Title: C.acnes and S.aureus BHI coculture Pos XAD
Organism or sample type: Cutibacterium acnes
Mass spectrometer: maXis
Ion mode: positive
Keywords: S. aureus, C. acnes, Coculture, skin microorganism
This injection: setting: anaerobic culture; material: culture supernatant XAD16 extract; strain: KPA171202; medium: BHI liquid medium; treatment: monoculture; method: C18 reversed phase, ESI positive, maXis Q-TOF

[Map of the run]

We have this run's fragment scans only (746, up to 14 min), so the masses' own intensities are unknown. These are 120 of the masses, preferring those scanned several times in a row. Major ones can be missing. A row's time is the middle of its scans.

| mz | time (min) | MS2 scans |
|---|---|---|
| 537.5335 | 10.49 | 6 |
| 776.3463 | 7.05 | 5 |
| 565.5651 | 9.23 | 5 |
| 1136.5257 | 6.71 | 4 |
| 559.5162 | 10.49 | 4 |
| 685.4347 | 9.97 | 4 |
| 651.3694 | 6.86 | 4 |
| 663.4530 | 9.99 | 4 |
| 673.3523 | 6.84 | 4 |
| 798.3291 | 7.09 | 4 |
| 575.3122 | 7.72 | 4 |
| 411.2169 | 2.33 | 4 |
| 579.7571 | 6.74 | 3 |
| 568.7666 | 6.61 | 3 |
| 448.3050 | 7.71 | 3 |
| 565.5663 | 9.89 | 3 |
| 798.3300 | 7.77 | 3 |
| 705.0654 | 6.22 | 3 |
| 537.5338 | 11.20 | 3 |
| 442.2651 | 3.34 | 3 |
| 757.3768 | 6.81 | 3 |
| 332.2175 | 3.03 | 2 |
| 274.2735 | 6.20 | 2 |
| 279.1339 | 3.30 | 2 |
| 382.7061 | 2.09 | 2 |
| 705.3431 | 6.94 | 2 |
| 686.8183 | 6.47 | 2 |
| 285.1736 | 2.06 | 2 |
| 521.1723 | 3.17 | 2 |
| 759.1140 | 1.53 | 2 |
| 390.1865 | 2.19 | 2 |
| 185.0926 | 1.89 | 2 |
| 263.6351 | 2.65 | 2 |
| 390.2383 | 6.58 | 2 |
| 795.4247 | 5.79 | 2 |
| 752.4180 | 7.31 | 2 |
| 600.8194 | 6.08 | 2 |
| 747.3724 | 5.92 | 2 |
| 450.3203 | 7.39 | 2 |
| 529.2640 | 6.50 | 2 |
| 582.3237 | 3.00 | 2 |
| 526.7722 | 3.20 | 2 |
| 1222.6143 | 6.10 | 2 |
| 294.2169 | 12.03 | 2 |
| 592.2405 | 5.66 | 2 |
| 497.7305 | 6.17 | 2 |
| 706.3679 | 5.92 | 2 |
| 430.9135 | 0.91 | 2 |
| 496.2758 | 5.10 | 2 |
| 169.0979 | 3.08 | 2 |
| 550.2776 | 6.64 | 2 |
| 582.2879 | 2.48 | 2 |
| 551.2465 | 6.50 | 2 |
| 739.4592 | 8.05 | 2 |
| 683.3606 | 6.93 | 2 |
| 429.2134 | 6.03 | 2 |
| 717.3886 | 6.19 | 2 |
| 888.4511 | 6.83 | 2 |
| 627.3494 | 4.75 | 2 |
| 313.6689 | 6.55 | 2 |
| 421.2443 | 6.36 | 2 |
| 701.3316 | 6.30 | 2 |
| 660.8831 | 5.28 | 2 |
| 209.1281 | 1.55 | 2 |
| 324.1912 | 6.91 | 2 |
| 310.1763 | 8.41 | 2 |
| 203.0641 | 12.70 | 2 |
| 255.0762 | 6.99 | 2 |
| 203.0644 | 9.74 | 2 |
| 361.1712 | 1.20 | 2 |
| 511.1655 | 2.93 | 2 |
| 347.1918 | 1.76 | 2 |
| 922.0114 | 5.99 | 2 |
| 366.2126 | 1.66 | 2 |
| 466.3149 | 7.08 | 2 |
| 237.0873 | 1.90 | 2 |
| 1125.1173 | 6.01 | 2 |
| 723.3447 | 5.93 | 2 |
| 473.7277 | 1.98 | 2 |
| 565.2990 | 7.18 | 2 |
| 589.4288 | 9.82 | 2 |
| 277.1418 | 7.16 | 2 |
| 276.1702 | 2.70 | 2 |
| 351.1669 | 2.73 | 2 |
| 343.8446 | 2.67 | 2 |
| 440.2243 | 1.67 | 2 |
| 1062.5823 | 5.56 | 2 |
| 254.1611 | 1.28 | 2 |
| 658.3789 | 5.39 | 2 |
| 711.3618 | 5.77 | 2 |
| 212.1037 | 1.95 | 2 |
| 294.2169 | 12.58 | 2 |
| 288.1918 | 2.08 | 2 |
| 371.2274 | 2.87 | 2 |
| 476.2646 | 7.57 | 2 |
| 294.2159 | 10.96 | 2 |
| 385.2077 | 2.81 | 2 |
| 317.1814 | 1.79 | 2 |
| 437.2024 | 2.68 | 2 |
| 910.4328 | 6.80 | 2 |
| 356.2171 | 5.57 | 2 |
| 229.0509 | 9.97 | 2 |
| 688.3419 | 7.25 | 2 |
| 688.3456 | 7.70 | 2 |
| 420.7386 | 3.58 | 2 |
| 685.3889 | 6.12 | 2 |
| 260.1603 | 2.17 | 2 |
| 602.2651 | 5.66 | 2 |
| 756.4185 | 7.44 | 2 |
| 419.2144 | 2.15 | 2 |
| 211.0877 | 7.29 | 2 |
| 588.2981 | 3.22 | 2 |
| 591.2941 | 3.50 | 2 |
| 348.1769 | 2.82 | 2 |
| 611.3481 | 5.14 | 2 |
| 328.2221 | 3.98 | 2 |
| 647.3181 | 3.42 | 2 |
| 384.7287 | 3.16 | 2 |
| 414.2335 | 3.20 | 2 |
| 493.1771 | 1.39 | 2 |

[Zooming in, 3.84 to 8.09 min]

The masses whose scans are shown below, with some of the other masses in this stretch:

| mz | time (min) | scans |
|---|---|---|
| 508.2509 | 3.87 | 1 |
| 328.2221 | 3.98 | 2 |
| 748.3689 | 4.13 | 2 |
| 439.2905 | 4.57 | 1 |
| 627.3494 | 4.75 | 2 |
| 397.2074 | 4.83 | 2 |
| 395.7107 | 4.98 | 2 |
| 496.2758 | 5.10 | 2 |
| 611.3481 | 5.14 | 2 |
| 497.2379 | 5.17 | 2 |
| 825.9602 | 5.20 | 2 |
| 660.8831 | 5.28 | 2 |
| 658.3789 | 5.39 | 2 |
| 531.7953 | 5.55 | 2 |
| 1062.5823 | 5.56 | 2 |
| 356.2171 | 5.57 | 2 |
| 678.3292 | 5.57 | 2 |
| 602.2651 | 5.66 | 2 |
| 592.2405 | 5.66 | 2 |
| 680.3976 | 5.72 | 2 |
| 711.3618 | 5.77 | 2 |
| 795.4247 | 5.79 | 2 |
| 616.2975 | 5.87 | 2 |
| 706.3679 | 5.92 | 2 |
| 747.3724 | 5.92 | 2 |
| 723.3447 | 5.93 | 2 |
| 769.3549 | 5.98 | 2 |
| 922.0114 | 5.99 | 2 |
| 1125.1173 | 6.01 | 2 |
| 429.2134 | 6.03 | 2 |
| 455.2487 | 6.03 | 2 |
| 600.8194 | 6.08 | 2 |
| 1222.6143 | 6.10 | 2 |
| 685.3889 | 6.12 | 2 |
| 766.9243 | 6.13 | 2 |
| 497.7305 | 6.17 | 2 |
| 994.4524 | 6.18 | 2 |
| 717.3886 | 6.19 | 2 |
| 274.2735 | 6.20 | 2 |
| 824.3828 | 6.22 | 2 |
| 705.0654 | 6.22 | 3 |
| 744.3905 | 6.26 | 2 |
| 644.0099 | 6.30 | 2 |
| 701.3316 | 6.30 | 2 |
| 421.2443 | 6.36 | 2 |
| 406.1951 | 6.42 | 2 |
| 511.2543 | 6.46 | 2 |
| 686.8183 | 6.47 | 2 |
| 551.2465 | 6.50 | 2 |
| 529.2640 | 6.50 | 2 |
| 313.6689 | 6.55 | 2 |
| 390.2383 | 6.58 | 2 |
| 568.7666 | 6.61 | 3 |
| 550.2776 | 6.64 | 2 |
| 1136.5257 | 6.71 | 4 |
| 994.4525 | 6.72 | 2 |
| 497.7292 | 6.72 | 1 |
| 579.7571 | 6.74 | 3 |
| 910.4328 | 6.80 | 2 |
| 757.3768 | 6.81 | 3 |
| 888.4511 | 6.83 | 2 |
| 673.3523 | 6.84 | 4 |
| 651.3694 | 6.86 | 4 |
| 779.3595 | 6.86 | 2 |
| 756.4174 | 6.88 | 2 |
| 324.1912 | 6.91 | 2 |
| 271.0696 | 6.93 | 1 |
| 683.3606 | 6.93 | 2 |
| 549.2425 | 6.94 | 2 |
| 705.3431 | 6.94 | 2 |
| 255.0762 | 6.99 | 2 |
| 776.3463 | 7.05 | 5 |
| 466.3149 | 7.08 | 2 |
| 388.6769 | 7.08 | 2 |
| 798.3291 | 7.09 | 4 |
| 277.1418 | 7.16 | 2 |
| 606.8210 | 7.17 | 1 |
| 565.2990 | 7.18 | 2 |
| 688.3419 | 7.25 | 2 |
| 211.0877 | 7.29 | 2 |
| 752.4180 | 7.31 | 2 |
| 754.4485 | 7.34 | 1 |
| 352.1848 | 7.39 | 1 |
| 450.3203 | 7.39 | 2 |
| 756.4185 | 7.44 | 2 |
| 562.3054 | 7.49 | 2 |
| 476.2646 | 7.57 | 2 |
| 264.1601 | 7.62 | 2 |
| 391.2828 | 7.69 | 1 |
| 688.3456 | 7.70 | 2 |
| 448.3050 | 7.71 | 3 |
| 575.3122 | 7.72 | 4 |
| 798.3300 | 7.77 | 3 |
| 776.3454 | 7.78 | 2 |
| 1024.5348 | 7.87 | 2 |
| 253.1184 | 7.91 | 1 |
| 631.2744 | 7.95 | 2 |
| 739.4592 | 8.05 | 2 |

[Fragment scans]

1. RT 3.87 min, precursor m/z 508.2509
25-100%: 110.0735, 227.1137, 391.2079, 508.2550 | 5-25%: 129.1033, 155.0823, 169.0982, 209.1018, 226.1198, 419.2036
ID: The ion is C22H34N7O7+. Estimated probability 0.93.
Peaks: 129.1033 = C6H13N2O+ | 155.0823 = C7H11N2O2+ | 169.0982 = C8H13N2O2+ | 209.1018 = C8H17O6+ | 226.1198 = C10H16N3O3+ | 419.2036 = C19H27N6O5+ (loss of C3H7NO2) | 508.2550 = precursor

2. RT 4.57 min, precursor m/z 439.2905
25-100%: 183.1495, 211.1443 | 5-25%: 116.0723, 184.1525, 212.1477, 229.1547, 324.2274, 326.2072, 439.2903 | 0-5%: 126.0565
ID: C22H39N4O5+; most likely C22H38N4O5 as [M+H]+. No structure assigned. Estimated probability 0.97. Class: Polypeptides.
Peaks: 183.1495 = C10H19N2O+ | 211.1443 = C11H19N2O2+ | 229.1547 = C11H21N2O3+ | 324.2274 = C17H30N3O3+ | 326.2072 = C16H28N3O4+ | 439.2903 = precursor
Candidates for C22H38N4O5 [M+H]+, with the chance of each: 0.07 CC(C)CC(N)C(=O)N1CCCC1C(=O)NC(CC(C)C)C(=O)N1CCCC1C(=O)O (in silico) | 0.04 CCC(C)C(N)C(=O)N1CCCC1C(=O)NC(CC(C)C)C(=O)N1CCCC1C(=O)O (in silico) | 0.03 CCC(C)C(NC(=O)C1CCCN1C(=O)C(N)CC(C)C)C(=O)N1CCCC1C(=O)O (in silico) | 0.86 something else

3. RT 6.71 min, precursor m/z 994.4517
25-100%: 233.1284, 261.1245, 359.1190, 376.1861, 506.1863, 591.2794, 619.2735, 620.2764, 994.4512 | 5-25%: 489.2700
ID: Best ion formula, uncertain: C47H64N9O15+. Estimated probability 0.61.
Peaks: 233.1284 = C13H17N2O2+ | 261.1245 = C14H17N2O3+ | 994.4512 = precursor

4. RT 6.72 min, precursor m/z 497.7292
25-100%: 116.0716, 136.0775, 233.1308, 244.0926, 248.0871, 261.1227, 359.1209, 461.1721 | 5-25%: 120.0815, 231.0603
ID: Fragments with one fitting formula: 120.0815 C8H10N+, 116.0716 C5H10NO2+. Possible markers: 120.0815 (phenylalanine immonium).

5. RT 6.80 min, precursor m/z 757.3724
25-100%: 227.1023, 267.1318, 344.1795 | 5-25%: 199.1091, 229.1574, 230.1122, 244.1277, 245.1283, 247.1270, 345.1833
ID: Best ion formula, uncertain: C37H53N6O11+. Estimated probability 0.78.
Peaks: 199.1091 = C9H15N2O3+ | 229.1574 = C14H19N3+• | 230.1122 = C7H14N6O3+• | 244.1277 = C8H16N6O3+• | 267.1318 = C8H19N4O6+ | 344.1795 = C10H26N5O8+

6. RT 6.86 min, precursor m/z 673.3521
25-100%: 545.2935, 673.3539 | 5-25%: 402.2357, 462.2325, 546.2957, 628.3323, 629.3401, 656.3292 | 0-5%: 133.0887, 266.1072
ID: C31H50N6NaO9+; most likely C31H50N6O9 as [M+Na]+. No structure assigned. Estimated probability 0.77.
Peaks: 266.1072 = C5H17N5NaO6+ | 462.2325 = C20H33N5NaO6+ | 628.3323 = C30H47N5NaO8+ (loss of CH3NO) | 629.3401 = C30H48N5NaO8+• | 656.3292 = C31H47N5NaO9+ (loss of NH3) | 673.3539 = precursor

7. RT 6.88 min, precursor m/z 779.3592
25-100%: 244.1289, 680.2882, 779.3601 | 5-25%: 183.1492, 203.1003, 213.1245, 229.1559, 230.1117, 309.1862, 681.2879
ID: Best ion formula, uncertain: C37H52N6NaO11+. Another ion of the same compound would help confirm this. Estimated probability 0.56.
Peaks: 183.1492 = C10H19N2O+ | 203.1003 = C6H16N2NaO4+ | 309.1862 = C21H25O2+ | 680.2882 = C35H42N3O11+ | 779.3601 = precursor

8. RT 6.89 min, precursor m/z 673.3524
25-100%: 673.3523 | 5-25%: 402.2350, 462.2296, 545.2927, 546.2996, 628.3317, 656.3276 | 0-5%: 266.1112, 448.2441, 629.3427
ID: C31H50N6NaO9+; most likely C31H50N6O9 as [M+Na]+. No structure assigned. Estimated probability 0.76.
Peaks: 628.3317 = C30H47N5NaO8+ (loss of CH3NO) | 629.3427 = C30H48N5NaO8+• | 656.3276 = C31H47N5NaO9+ (loss of NH3) | 673.3523 = precursor

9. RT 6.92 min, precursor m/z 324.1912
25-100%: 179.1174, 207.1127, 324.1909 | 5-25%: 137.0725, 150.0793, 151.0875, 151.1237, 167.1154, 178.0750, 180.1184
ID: C16H26N3O4+; most likely C16H25N3O4 as [M+H]+. No structure assigned. Estimated probability 0.95. Class: Carboxylic acids and derivatives.
Peaks: 137.0725 = C7H9N2O+ | 150.0793 = C8H10N2O+• | 151.0875 = C8H11N2O+ | 151.1237 = C9H15N2+ | 178.0750 = C9H10N2O2+• | 207.1127 = C11H15N2O2+ | 324.1909 = precursor

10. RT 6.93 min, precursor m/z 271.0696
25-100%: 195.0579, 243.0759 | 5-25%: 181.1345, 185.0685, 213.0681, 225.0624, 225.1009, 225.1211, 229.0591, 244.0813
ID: Mass differences fit CO to 243.0759.

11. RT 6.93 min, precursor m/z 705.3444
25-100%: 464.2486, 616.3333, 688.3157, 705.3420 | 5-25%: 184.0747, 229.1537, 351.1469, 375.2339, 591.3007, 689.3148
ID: No annotation.

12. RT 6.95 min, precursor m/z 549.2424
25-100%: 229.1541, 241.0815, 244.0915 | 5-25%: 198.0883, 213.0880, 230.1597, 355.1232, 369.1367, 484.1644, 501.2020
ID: No annotation.

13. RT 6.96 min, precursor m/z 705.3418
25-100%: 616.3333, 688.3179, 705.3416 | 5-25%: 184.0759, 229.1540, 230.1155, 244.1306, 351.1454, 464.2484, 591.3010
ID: Mass differences fit NH3 to 688.3179.

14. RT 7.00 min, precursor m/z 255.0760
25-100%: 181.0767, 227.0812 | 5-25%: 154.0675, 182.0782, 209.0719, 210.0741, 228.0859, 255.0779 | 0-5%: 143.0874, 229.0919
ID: Best ion formula, uncertain: C14H11N2O3+. The call may need more than this one scan. Estimated probability 0.62.
Peaks: 181.0767 = C12H9N2+ (loss of C2H2O3) | 209.0719 = C13H9N2O+ (loss of CH2O2) | 227.0812 = C13H11N2O2+ (loss of CO) | 255.0779 = precursor
Candidates for C14H10N2O3 [M+H]+, with the chance of each: 0.08 9H-Pyrido(3,4-b)indole-3-carboxylic acid, 1-acetyl-, CC(=O)c1nc(C(=O)O)cc2c1[nH]c1ccccc12 | 0.03 O=C(O)c1cc2c([nH]c3ccccc32)c(C=CO)n1 (in silico) | 0.89 something else

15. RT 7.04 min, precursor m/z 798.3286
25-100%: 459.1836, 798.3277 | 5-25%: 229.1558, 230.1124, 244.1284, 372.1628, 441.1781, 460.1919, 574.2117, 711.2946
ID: C35H49N7NaO13+; most likely C35H49N7O13 as [M+Na]+. No structure assigned. Another ion of the same compound would help confirm this. Estimated probability 0.85.

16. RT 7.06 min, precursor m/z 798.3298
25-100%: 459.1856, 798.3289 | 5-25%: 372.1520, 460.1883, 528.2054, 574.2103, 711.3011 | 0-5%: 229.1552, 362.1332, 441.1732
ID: C35H49N7NaO13+; most likely C35H49N7O13 as [M+Na]+. No structure assigned. Another ion of the same compound would help confirm this. Estimated probability 0.86.
Peaks: 229.1552 = C11H21N2O3+ | 798.3289 = precursor

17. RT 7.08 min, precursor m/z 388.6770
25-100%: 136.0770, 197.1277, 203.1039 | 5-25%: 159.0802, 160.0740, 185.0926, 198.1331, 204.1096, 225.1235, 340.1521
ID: Fragments with one fitting formula: 136.0770 C8H10NO+. Possible markers: 136.0770 (tyrosine immonium).

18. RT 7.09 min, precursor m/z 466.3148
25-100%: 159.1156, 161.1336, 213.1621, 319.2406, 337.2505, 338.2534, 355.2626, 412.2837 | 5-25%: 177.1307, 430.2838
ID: The ion is C26H44NO6+. A better scan would help confirm this.

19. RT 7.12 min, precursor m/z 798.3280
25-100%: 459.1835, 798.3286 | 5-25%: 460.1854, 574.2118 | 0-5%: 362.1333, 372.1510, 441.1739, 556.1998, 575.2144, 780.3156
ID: C35H49N7NaO13+; most likely C35H49N7O13 as [M+Na]+. No structure assigned. Estimated probability 0.89. Class: Polypeptides. Another ion of the same compound would help confirm this.
Peaks: 780.3156 = C35H47N7NaO12+ (loss of H2O) | 798.3286 = precursor

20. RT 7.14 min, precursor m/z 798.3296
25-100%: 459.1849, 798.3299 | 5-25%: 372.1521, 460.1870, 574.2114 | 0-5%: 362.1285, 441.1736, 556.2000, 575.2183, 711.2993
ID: C35H49N7NaO13+; most likely C35H49N7O13 as [M+Na]+. No structure assigned. Another ion of the same compound would help confirm this. Estimated probability 0.76.

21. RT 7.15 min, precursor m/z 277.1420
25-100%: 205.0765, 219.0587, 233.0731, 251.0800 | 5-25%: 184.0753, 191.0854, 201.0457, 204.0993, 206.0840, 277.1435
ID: Best ion formula, uncertain: C14H22NaO4+. Another ion of the same compound would help confirm this. Some main peaks are unassigned, so the spectrum may be mixed.

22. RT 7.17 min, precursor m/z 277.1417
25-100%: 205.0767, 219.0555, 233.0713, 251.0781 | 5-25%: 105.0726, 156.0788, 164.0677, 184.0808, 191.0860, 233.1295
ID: Best ion formula, uncertain: C14H22NaO4+. Another ion of the same compound would help confirm this. Some main peaks are unassigned, so the spectrum may be mixed.

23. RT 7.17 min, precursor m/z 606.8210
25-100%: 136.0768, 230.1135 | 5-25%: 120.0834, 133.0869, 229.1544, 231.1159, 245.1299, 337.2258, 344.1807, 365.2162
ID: Fragments with one fitting formula: 136.0768 C8H10NO+, 133.0869 C6H13O3+. Possible markers: 136.0768 (tyrosine immonium), 133.0869 (polyethylene glycol unit).

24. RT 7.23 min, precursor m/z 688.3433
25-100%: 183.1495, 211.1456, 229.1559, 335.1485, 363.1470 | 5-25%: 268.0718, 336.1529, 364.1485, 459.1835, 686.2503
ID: Not annotated.

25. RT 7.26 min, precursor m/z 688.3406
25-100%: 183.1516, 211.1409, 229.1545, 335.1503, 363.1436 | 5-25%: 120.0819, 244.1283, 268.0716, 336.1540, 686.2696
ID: Fragments with one fitting formula: 120.0819 C8H10N+.

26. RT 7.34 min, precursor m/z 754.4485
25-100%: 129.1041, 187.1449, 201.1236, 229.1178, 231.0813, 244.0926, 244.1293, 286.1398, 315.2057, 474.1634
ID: No confident match or formula.

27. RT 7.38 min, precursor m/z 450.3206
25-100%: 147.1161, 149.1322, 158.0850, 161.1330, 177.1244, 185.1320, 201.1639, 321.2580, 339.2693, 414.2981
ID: glycodeoxycholic acid, CC(CCC(=O)NCC(=O)O)C1CCC2C3CCC4CC(O)CCC4(C)C3CC(O)C12C or a close isomer (C26H43NO5, [M+H]+).

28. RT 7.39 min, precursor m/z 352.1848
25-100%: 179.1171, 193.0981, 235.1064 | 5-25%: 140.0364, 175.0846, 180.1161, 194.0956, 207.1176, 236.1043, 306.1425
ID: Best ion formula, uncertain: C17H26N3O5+. Estimated probability 0.79.
Peaks: 180.1161 = C11H16O2+• | 193.0981 = C10H13N2O2+ | 194.0956 = C11H14O3+• | 207.1176 = C16H15+ | 236.1043 = C11H14N3O3+

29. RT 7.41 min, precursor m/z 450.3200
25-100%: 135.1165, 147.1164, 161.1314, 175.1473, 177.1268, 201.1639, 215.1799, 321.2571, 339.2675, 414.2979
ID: The ion is C26H44NO5+. Estimated probability 1.00. Class: Steroids and steroid derivatives.
Peaks: 135.1165 = C10H15+ | 147.1164 = C11H15+ | 201.1639 = C15H21+ | 215.1799 = C16H23+ | 321.2571 = C24H33+ | 339.2675 = C24H35O+

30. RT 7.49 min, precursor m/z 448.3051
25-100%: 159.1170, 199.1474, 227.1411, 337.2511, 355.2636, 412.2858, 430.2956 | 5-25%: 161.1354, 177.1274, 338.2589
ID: C26H42NO5+; most likely C26H41NO5 as [M+H]+. No structure assigned. Estimated probability 0.82. Class: Steroids and steroid derivatives.
Peaks: 159.1170 = C12H15+ | 177.1274 = C12H17O+ | 355.2636 = C24H35O2+ (loss of C2H7NO3) | 412.2858 = C26H38NO3+ (loss of 2 H2O) | 430.2956 = C26H40NO4+ (loss of H2O)

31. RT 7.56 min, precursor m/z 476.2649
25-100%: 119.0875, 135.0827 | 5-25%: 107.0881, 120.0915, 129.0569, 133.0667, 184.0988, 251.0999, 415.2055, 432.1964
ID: Best ion formula, uncertain: C26H38NO7+. A better scan would help confirm this. Some main peaks are unassigned, so the spectrum may be mixed.

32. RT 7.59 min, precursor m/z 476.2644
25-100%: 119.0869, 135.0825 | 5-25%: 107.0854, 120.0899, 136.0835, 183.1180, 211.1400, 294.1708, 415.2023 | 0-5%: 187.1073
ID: Best ion formula, uncertain: C26H38NO7+. A better scan would help confirm this. Estimated probability 0.83.
Peaks: 107.0854 = C8H11+ | 119.0869 = C9H11+ | 183.1180 = C14H15+ | 294.1708 = C16H24NO4+

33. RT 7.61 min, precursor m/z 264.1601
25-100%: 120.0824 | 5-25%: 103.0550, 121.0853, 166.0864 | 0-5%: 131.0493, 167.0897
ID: The ion is C15H22NO3+. A better scan would help confirm this. Some main peaks are unassigned, so the spectrum may be mixed.

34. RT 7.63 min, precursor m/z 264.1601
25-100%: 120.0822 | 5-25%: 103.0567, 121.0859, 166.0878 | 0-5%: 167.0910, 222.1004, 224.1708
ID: [M+H]+ of C15H21NO3; a weak lead is 2-(4-methylpentanoylamino)-3-phenylpropanoic acid, CC(C)CCC(=O)NC(Cc1ccccc1)C(=O)O or something close to it. Estimated probability 0.53. Class: Carboxylic acids and derivatives.
Peaks: 120.0822 = C8H10N+ | 166.0878 = C9H12NO2+ (loss of C6H10O)

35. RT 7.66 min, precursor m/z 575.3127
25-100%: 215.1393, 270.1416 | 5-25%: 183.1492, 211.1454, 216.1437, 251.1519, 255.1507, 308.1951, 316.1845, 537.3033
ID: Not annotated.

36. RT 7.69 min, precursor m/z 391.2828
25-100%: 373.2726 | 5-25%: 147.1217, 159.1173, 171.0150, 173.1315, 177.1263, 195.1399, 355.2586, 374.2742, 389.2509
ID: The ion is C24H39O4+. A better scan would help confirm this.

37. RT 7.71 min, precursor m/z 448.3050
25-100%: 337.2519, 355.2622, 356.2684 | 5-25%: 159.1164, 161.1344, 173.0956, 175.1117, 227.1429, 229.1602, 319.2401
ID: Best ion formula, uncertain: C26H42NO5+. Another ion of the same compound would help confirm this.

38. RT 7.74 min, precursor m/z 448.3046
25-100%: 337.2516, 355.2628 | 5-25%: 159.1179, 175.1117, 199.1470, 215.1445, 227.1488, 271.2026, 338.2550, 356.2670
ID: Best ion formula, uncertain: C26H42NO5+. Another ion of the same compound would help confirm this. Estimated probability 0.85.
Peaks: 159.1179 = C12H15+ | 175.1117 = C12H15O+ | 215.1445 = C15H19O+ | 355.2628 = C24H35O2+ (loss of C2H7NO3)

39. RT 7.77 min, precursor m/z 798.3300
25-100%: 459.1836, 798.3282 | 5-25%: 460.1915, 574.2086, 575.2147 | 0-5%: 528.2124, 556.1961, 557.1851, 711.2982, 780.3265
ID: C35H49N7NaO13+; most likely C35H49N7O13 as [M+Na]+. No structure assigned. Estimated probability 0.86. Class: Polypeptides. Another ion of the same compound would help confirm this.

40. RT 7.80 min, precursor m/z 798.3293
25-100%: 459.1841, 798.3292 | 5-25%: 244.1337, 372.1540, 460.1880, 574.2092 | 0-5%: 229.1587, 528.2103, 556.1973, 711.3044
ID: C35H49N7NaO13+; most likely C35H49N7O13 as [M+Na]+. No structure assigned. Another ion of the same compound would help confirm this. Estimated probability 0.82.
Peaks: 229.1587 = C16H21O+ | 244.1337 = C15H18NO2+ | 711.3044 = C34H43N6O11+ | 798.3292 = precursor

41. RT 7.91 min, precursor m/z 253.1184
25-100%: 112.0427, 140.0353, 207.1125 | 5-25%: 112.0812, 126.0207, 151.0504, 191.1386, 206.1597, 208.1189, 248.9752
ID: C12H17N2O4+; most likely C12H16N2O4 as [M+H]+. No structure assigned. Estimated probability 0.98. Class: Carboxylic acids and derivatives.
Peaks: 140.0353 = C6H6NO3+ | 151.0504 = C7H7N2O2+ | 207.1125 = C11H15N2O2+ (loss of CH2O2)
Candidates for C12H16N2O4 [M+H]+, with the chance of each: 0.07 CC(C)CC(NC(=O)c1cccc(=O)[nH]1)C(=O)O | 0.05 CC(C)CC(NC(=O)c1ncccc1O)C(=O)O (in silico) | 0.03 CCC(C)C(NC(=O)c1ncccc1O)C(=O)O | 0.85 something else

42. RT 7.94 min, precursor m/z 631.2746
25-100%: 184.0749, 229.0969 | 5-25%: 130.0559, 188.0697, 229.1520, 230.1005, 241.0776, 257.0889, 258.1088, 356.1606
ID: No confident match or formula.

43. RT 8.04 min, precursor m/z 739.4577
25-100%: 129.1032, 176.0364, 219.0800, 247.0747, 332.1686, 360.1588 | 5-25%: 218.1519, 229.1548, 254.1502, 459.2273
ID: Fragments with one fitting formula: 129.1032 C6H13N2O+.

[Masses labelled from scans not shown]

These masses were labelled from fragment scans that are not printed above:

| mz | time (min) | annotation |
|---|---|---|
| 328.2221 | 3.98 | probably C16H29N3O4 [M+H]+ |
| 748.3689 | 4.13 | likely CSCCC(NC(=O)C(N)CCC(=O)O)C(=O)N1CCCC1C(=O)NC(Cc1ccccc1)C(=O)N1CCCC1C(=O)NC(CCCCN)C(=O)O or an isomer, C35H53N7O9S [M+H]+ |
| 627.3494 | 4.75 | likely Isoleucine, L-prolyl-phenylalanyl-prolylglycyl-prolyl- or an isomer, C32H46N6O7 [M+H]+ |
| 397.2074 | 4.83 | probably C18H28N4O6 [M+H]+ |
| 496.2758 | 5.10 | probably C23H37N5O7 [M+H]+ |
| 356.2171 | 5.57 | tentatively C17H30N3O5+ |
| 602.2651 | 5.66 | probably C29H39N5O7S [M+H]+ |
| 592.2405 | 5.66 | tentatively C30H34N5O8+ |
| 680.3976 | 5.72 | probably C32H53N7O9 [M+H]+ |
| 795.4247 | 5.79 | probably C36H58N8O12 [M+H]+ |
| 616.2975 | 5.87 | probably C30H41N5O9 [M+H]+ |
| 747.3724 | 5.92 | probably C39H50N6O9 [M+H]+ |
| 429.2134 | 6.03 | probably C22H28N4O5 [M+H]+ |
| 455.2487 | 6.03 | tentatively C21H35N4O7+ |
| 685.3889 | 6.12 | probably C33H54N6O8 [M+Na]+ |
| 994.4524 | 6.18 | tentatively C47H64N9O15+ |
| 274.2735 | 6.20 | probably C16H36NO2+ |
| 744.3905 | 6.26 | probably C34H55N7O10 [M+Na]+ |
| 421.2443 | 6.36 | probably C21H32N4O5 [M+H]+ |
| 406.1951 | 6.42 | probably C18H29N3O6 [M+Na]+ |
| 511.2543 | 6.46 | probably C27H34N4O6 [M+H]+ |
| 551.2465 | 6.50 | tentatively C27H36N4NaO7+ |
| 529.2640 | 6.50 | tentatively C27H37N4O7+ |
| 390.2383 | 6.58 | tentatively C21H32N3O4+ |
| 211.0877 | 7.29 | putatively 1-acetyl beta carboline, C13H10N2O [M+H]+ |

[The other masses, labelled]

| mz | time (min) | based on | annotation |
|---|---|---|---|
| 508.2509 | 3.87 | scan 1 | C22H34N7O7+ |
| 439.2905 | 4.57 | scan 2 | probably C22H38N4O5 [M+H]+ |
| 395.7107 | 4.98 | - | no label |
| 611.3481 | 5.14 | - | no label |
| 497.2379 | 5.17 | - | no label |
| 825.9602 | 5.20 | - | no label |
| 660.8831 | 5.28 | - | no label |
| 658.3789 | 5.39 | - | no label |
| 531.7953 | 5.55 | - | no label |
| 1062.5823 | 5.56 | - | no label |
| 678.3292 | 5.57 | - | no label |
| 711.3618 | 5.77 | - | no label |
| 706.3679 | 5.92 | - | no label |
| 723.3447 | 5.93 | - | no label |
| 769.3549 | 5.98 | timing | probably [M+Na]+ of the molecule that gives 747.3724 (C39H50N6O9) |
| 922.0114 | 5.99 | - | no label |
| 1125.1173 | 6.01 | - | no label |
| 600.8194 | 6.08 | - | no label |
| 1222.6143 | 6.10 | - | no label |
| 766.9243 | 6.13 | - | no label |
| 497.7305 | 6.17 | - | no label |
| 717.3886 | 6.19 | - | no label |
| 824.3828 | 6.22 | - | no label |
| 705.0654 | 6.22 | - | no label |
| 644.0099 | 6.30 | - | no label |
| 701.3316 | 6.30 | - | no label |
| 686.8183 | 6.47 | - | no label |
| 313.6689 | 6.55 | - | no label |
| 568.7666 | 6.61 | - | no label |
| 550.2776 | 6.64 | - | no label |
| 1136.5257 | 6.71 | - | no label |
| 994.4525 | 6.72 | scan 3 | tentatively C47H64N9O15+ |
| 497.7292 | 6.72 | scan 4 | no label |
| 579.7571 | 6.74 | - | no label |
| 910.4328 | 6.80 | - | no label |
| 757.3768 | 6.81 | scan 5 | tentatively C37H53N6O11+ |
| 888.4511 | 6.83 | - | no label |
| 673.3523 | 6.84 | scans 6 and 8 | probably C31H50N6O9 [M+Na]+ |
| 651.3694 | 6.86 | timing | probably [M+H]+ of the molecule that gives 673.3523 (C31H50N6O9) |
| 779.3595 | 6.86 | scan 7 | tentatively C37H52N6NaO11+ |
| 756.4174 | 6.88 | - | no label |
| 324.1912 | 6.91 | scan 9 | probably C16H25N3O4 [M+H]+ |
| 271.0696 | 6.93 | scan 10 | no label |
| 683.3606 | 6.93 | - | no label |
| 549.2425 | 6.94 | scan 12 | no label |
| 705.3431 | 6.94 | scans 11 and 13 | no label |
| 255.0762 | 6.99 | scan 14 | tentatively C14H11N2O3+ |
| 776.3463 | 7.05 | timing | probably [M+H]+ of the molecule that gives 798.3291 (C35H49N7O13) |
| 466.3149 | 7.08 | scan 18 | probably C26H44NO6+ |
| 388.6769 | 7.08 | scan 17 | no label |
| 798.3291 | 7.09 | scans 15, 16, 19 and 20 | probably C35H49N7O13 [M+Na]+ |
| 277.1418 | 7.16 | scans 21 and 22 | tentatively C14H22NaO4+ (the spectrum may be mixed) |
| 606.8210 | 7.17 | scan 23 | no label |
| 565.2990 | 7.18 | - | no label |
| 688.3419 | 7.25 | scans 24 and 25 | no label |
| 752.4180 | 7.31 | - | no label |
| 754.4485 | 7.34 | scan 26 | no label |
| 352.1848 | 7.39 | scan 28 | tentatively C17H26N3O5+ |
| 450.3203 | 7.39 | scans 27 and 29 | likely glycodeoxycholic acid or an isomer, C26H43NO5 [M+H]+ |
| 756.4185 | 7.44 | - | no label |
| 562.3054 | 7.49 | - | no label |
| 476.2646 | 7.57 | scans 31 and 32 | tentatively C26H38NO7+ (the spectrum may be mixed) |
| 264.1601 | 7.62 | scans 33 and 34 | tentatively 2-(4-methylpentanoylamino)-3-phenylpropanoic acid or an isomer, C15H21NO3 [M+H]+ |
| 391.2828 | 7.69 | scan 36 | probably C24H39O4+ |
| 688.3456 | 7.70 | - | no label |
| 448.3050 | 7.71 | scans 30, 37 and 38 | probably C26H41NO5 [M+H]+ |
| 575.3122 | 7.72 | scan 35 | no label |
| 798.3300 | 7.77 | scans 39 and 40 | probably C35H49N7O13 [M+Na]+ |
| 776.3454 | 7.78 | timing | probably [M+H]+ of the molecule that gives 798.3300 (C35H49N7O13) |
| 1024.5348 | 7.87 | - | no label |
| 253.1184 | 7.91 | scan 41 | probably C12H16N2O4 [M+H]+ |
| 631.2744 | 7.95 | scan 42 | no label |
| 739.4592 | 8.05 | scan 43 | no label |

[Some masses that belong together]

- At 5.92 min, 2 masses probably come from one molecule, C39H50N6O9: 747.3724 [M+H]+ and 769.3549 [M+Na]+.
- At 6.84 min, 2 masses probably come from one molecule, C31H50N6O9: 673.3523 [M+Na]+ and 651.3694 [M+H]+.
- At 7.09 min, 2 masses probably come from one molecule, C35H49N7O13: 798.3291 [M+Na]+ and 776.3463 [M+H]+.
- At 7.77 min, 2 masses probably come from one molecule, C35H49N7O13: 798.3300 [M+Na]+ and 776.3454 [M+H]+.